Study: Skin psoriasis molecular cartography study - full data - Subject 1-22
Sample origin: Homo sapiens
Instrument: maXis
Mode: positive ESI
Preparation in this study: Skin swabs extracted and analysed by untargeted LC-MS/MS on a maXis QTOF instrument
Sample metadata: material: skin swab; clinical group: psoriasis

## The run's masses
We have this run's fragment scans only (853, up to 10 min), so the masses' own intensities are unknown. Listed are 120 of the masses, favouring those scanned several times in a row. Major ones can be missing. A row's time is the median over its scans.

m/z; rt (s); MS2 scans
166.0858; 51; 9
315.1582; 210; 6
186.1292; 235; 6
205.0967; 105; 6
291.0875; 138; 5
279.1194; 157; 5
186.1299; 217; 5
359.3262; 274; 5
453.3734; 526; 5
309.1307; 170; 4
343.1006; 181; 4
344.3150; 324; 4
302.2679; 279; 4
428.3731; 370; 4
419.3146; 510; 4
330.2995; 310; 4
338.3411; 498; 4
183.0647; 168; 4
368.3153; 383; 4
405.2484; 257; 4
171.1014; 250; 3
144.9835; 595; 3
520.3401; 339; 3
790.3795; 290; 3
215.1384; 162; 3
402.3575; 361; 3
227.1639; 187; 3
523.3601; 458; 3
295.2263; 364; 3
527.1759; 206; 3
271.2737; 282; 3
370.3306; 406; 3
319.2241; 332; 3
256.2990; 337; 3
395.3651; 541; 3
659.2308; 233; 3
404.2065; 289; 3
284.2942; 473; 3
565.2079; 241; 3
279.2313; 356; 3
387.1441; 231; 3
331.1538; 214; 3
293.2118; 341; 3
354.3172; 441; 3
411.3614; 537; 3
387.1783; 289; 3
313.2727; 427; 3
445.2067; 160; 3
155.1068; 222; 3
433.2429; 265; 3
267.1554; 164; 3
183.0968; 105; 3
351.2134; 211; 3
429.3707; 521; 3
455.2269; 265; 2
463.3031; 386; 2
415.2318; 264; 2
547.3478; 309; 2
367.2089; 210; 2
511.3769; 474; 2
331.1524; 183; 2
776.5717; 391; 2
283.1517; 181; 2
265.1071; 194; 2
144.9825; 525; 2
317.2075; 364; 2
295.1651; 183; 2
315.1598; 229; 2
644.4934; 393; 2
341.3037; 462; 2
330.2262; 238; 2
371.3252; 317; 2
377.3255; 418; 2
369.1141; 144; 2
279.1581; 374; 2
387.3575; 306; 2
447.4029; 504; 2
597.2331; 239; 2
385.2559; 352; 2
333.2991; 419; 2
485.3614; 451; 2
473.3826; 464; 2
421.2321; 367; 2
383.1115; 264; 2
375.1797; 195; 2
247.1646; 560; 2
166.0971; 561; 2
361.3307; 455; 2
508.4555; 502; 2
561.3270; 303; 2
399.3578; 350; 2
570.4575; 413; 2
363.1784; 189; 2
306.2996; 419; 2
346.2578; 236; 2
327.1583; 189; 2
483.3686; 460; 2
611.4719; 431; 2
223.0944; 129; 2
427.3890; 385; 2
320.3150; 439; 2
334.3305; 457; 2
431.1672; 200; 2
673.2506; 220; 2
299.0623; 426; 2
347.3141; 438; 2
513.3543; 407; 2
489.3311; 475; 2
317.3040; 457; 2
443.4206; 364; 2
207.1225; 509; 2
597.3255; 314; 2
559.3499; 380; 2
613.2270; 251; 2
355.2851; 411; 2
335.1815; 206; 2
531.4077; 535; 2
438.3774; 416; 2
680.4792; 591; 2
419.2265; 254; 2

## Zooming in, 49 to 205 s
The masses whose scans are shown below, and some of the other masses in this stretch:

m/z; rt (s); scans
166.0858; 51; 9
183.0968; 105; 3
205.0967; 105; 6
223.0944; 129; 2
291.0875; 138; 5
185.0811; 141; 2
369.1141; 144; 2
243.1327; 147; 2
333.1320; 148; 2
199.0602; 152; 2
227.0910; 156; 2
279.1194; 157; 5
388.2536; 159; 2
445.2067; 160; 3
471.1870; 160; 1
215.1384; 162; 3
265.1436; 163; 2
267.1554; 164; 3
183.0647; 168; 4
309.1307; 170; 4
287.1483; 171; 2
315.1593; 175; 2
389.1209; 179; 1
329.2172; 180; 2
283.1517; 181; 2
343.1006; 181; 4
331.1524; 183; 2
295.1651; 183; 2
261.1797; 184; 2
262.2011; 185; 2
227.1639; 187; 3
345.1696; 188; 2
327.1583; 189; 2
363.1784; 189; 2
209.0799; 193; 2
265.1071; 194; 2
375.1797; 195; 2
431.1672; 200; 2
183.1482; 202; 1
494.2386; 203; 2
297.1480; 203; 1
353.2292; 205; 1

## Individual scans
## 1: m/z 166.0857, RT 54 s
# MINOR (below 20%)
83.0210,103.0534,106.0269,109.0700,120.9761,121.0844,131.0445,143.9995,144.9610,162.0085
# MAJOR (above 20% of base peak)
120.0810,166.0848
Ion C9H12NO2+, likely [M+H]+ of C9H11NO2; structure open.
Possible structures (probability): Cinnamic acid, O=C(O)C=Cc1ccccc1 as [M+NH4]+ 0.19; Phenylalanine, NC(Cc1ccccc1)C(=O)O as [M+H]+ 0.09; none of these 0.72
Annotated peaks: 103.0534 C8H7+ (CH5NO2 lost); 120.0810 C8H10N+ (CH2O2 lost); 166.0848 C9H12NO2+ precursor

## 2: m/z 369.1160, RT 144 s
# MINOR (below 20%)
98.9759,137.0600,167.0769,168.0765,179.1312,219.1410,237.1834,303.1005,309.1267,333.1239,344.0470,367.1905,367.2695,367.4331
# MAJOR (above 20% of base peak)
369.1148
Tentative composition C15H22NaO9+. Another ion of the same compound would help confirm this.

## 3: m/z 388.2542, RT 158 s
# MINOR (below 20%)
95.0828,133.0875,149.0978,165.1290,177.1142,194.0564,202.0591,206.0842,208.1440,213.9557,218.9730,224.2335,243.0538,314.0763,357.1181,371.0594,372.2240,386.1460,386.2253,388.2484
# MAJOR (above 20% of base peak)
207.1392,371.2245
Likely Octaethylene glycol, OCCOCCOCCOCCOCCOCCOCCOCCO (C16H34O9, [M+NH4]+). Class: Organooxygen compounds. A better scan would help confirm this.
Possible structures for C16H34O9 [M+NH4]+ (probability): Octaethylene glycol, OCCOCCOCCOCCOCCOCCOCCOCCO 0.85; none of these 0.15
Annotated peaks: 177.1142 C11H15NO+•; 207.1392 C13H19O2+; 371.2245 C16H35O9+ (NH3 lost); 372.2240 C15H34NO9+ (CH4 lost)

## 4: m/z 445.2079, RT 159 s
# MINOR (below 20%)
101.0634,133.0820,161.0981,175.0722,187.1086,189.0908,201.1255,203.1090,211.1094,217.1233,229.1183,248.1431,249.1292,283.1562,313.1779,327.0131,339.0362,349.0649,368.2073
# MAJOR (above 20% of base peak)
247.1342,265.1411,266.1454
Ion formula C21H33O10+; adduct and structure open. A better scan would help confirm this.

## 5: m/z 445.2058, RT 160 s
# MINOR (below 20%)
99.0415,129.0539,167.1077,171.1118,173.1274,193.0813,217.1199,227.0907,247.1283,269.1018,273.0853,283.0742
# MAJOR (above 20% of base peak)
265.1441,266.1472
Ion C21H33O10+, likely [M+H]+ of C21H32O10; structure open. A better scan would help confirm this.
Possible structures for C21H32O10 [M+H]+ (probability): dihydrophaseic acid 4-O-glucoside, CC(C=CC1(O)C2(C)COC1(C)CC(OC1OC(CO)C(O)C(O)C1O)C2)=CC(=O)O 0.17; none of these 0.83
Annotated peaks: 129.0539 C6H9O3+; 167.1077 C10H15O2+; 227.0907 C11H15O5+; 265.1441 C15H21O4+; 269.1018 C13H17O6+

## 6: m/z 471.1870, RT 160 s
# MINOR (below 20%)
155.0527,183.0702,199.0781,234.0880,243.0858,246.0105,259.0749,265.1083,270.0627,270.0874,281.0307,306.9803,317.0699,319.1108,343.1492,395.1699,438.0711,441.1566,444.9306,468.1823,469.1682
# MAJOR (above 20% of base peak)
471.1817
Tentative composition C20H32NaO11+. The call may need more than this one scan.

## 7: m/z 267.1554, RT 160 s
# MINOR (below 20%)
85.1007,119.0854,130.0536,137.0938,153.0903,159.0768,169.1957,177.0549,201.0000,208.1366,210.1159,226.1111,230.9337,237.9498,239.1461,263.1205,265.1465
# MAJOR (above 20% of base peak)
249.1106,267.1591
Fragments with one fitting formula: 85.1007 C6H13+.

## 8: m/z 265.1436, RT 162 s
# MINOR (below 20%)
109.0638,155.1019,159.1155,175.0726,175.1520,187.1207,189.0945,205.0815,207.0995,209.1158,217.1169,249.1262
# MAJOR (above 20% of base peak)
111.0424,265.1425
Tentative composition C15H21O4+.

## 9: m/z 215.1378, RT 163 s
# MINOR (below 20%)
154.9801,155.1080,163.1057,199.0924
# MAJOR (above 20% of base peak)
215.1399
Tentative composition C10H19N2O3+. A better scan would help confirm this.

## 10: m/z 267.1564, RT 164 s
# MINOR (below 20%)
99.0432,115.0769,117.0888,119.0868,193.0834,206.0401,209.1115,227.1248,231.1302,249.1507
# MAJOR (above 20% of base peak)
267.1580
Tentative composition C13H24NaO4+.

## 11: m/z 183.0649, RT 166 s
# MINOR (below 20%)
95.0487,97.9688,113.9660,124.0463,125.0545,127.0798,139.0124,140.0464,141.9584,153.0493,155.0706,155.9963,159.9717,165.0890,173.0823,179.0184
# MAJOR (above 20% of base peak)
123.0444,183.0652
Ion formula C9H11O4+; adduct and structure open. A better scan would help confirm this.

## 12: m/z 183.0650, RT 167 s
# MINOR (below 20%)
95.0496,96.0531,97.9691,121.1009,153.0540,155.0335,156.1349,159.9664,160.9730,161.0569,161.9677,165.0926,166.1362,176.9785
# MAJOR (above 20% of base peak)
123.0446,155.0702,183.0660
Ion C9H11O4+, likely [M+H]+ of C9H10O4; structure open.
Possible structures for C9H10O4 [M+H]+ (probability): 4-methoxy-3aH-1,3-benzodioxole-4-carbaldehyde, COC1(C=O)C=CC=C2OCOC21 0.16; COC1=C(OC)C2OC2(C=O)C=C1 0.07; CC(=O)OC1=CC2OC(C1)C1OC21 0.06; Syringaldehyde, COc1cc(C=O)cc(OC)c1O 0.04; none of these 0.67
Annotated peaks: 95.0496 C6H7O+ (C3H4O3 lost); 123.0446 C7H7O2+ (C2H4O2 lost); 153.0540 C8H9O3+ (CH2O lost); 155.0335 C7H7O4+ (C2H4 lost); 155.0702 C8H11O3+ (CO lost); 183.0660 C9H11O4+ precursor

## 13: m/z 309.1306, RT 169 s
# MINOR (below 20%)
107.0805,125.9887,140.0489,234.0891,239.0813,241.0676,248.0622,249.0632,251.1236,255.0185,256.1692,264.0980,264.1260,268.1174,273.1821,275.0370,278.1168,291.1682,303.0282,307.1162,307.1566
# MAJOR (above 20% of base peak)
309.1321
Neutral losses: C5H8 to 241.0676. Fragments with one fitting formula: 107.0805 C3H11N2O2+.

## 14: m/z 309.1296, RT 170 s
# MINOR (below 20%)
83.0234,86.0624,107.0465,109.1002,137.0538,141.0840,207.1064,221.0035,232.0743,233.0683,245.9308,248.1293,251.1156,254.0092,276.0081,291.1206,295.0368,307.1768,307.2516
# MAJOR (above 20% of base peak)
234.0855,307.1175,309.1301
Neutral losses: H2O to 291.1206. Fragments with one fitting formula: 83.0234 C3H3N2O+.

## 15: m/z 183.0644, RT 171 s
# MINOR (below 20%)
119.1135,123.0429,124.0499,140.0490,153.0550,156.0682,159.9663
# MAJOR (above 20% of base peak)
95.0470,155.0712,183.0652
Tentatively Syringaldehyde, COc1cc(C=O)cc(OC)c1O (C9H10O4, [M+H]+). A better scan would help confirm this.
Possible structures for C9H10O4 [M+H]+ (probability): Syringaldehyde, COc1cc(C=O)cc(OC)c1O 0.55; none of these 0.45
Annotated peaks: 123.0429 C7H7O2+ (C2H4O2 lost); 153.0550 C8H9O3+ (CH2O lost); 155.0712 C8H11O3+ (CO lost); 183.0652 C9H11O4+ precursor

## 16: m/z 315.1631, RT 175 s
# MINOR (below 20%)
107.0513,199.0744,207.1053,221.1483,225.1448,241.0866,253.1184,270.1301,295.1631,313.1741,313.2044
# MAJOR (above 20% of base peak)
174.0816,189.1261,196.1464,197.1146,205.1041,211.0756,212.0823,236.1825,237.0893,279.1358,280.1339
Tentative composition C12H27O9+. May be an in-source fragment. Some main peaks are unassigned, so the spectrum may be mixed.

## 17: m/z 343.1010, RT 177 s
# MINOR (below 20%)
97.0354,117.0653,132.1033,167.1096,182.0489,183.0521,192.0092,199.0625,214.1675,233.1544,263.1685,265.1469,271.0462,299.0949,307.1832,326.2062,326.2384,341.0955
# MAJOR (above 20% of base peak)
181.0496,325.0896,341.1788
Ion C15H19O9+, likely [M+H]+ of C15H18O9; structure open. A better scan would help confirm this.
Annotated peaks: 181.0496 C9H9O4+; 271.0462 C11H11O8+ (C4H8O lost); 325.0896 C15H17O8+ (H2O lost)

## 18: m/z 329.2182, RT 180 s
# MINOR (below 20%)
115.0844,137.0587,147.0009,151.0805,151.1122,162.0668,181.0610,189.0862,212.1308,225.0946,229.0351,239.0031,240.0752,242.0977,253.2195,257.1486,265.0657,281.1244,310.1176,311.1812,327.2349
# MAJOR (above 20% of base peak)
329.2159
Tentative composition C15H29N4O4+. A better scan would help confirm this.

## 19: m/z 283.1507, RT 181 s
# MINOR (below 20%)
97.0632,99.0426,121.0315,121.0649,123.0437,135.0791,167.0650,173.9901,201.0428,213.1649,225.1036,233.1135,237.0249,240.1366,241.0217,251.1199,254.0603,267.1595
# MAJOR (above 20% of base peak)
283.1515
Tentative composition C13H24NaO5+. Another ion of the same compound would help confirm this.

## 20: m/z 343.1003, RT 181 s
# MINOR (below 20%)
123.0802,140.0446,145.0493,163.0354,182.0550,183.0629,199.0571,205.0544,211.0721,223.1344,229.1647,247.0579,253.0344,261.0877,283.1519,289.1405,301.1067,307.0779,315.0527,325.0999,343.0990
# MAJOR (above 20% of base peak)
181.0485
Ion formula C15H19O9+; adduct and structure open. A better scan would help confirm this.
Possible structures for C15H20O10 [M+H-H2O]+ (probability): COc1cc(C(=O)OCC2OC(O)C(O)C(O)C2O)cc(OC)c1O 0.25; Benzoic acid + 1O, 2MeO, O-Hex, COc1cc(C(=O)OC2OC(CO)C(O)C(O)C2O)cc(OC)c1O 0.05; none of these 0.70
Annotated peaks: 123.0802 C8H11O+; 145.0493 C6H9O4+; 181.0485 C9H9O4+; 253.0344 C11H9O7+ (C4H10O2 lost); 343.0990 C15H19O9+ precursor

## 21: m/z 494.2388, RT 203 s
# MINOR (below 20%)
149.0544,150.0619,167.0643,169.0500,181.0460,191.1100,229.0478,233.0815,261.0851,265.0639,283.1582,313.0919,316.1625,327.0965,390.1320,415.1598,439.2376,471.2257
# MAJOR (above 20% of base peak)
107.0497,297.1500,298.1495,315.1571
Ion formula C25H36NO9+; adduct and structure open.
Annotated peaks: 107.0497 C7H7O+; 169.0500 C8H9O4+; 229.0478 C13H9O4+; 233.0815 C13H13O4+; 283.1582 C18H21NO2+•; 297.1500 C19H21O3+; 298.1495 C11H24NO8+; 313.0919 C14H17O8+; 315.1571 C19H23O4+; 415.1598 C22H25NO7+•

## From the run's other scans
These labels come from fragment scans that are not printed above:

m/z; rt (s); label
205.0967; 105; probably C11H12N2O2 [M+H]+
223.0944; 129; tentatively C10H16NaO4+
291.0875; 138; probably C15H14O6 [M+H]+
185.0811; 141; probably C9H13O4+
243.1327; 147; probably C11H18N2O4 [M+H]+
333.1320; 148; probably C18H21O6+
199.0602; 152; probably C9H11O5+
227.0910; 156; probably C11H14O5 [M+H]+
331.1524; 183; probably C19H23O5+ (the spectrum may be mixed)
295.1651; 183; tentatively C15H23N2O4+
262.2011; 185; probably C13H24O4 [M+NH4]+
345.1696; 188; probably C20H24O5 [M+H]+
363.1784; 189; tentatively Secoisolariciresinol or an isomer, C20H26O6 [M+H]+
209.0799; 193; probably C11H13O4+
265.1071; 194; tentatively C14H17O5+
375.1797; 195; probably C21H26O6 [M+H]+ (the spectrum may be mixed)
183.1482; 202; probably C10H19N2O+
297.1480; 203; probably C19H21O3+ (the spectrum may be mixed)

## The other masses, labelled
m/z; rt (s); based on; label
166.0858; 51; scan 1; probably C9H11NO2 [M+H]+
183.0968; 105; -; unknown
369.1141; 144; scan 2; tentatively C15H22NaO9+
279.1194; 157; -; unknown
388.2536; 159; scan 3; likely Octaethylene glycol, C16H34O9 [M+NH4]+, usually a lab contaminant
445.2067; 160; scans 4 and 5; probably C21H32O10 [M+H]+
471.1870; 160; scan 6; tentatively C20H32NaO11+
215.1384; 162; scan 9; tentatively C10H19N2O3+
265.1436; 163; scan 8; tentatively C15H21O4+
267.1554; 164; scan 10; tentatively C13H24NaO4+
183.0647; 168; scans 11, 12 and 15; tentatively Syringaldehyde, C9H10O4 [M+H]+
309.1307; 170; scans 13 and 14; unknown
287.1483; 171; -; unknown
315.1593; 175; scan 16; tentatively C12H27O9+ (the spectrum may be mixed)
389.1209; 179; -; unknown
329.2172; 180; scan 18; tentatively C15H29N4O4+
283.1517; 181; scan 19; tentatively C13H24NaO5+
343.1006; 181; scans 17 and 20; probably C15H18O9 [M+H]+
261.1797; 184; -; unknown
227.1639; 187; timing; probably [M+H-H2O]+ of the molecule that gives 262.2011 (C13H24O4)
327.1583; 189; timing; probably [M+H-2H2O]+ of the molecule that gives 363.1784 (tentatively Secoisolariciresinol or an isomer)
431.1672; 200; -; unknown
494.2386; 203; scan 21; C25H36NO9+
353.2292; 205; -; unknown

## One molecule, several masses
- At 185 s, 2 masses probably come from one molecule, C13H24O4: 262.2011 [M+NH4]+ and 227.1639 [M+H-H2O]+.
- At 189 s, 2 masses probably come from one molecule, tentatively Secoisolariciresinol or an isomer (C20H26O6): 363.1784 [M+H]+ and 327.1583 [M+H-2H2O]+.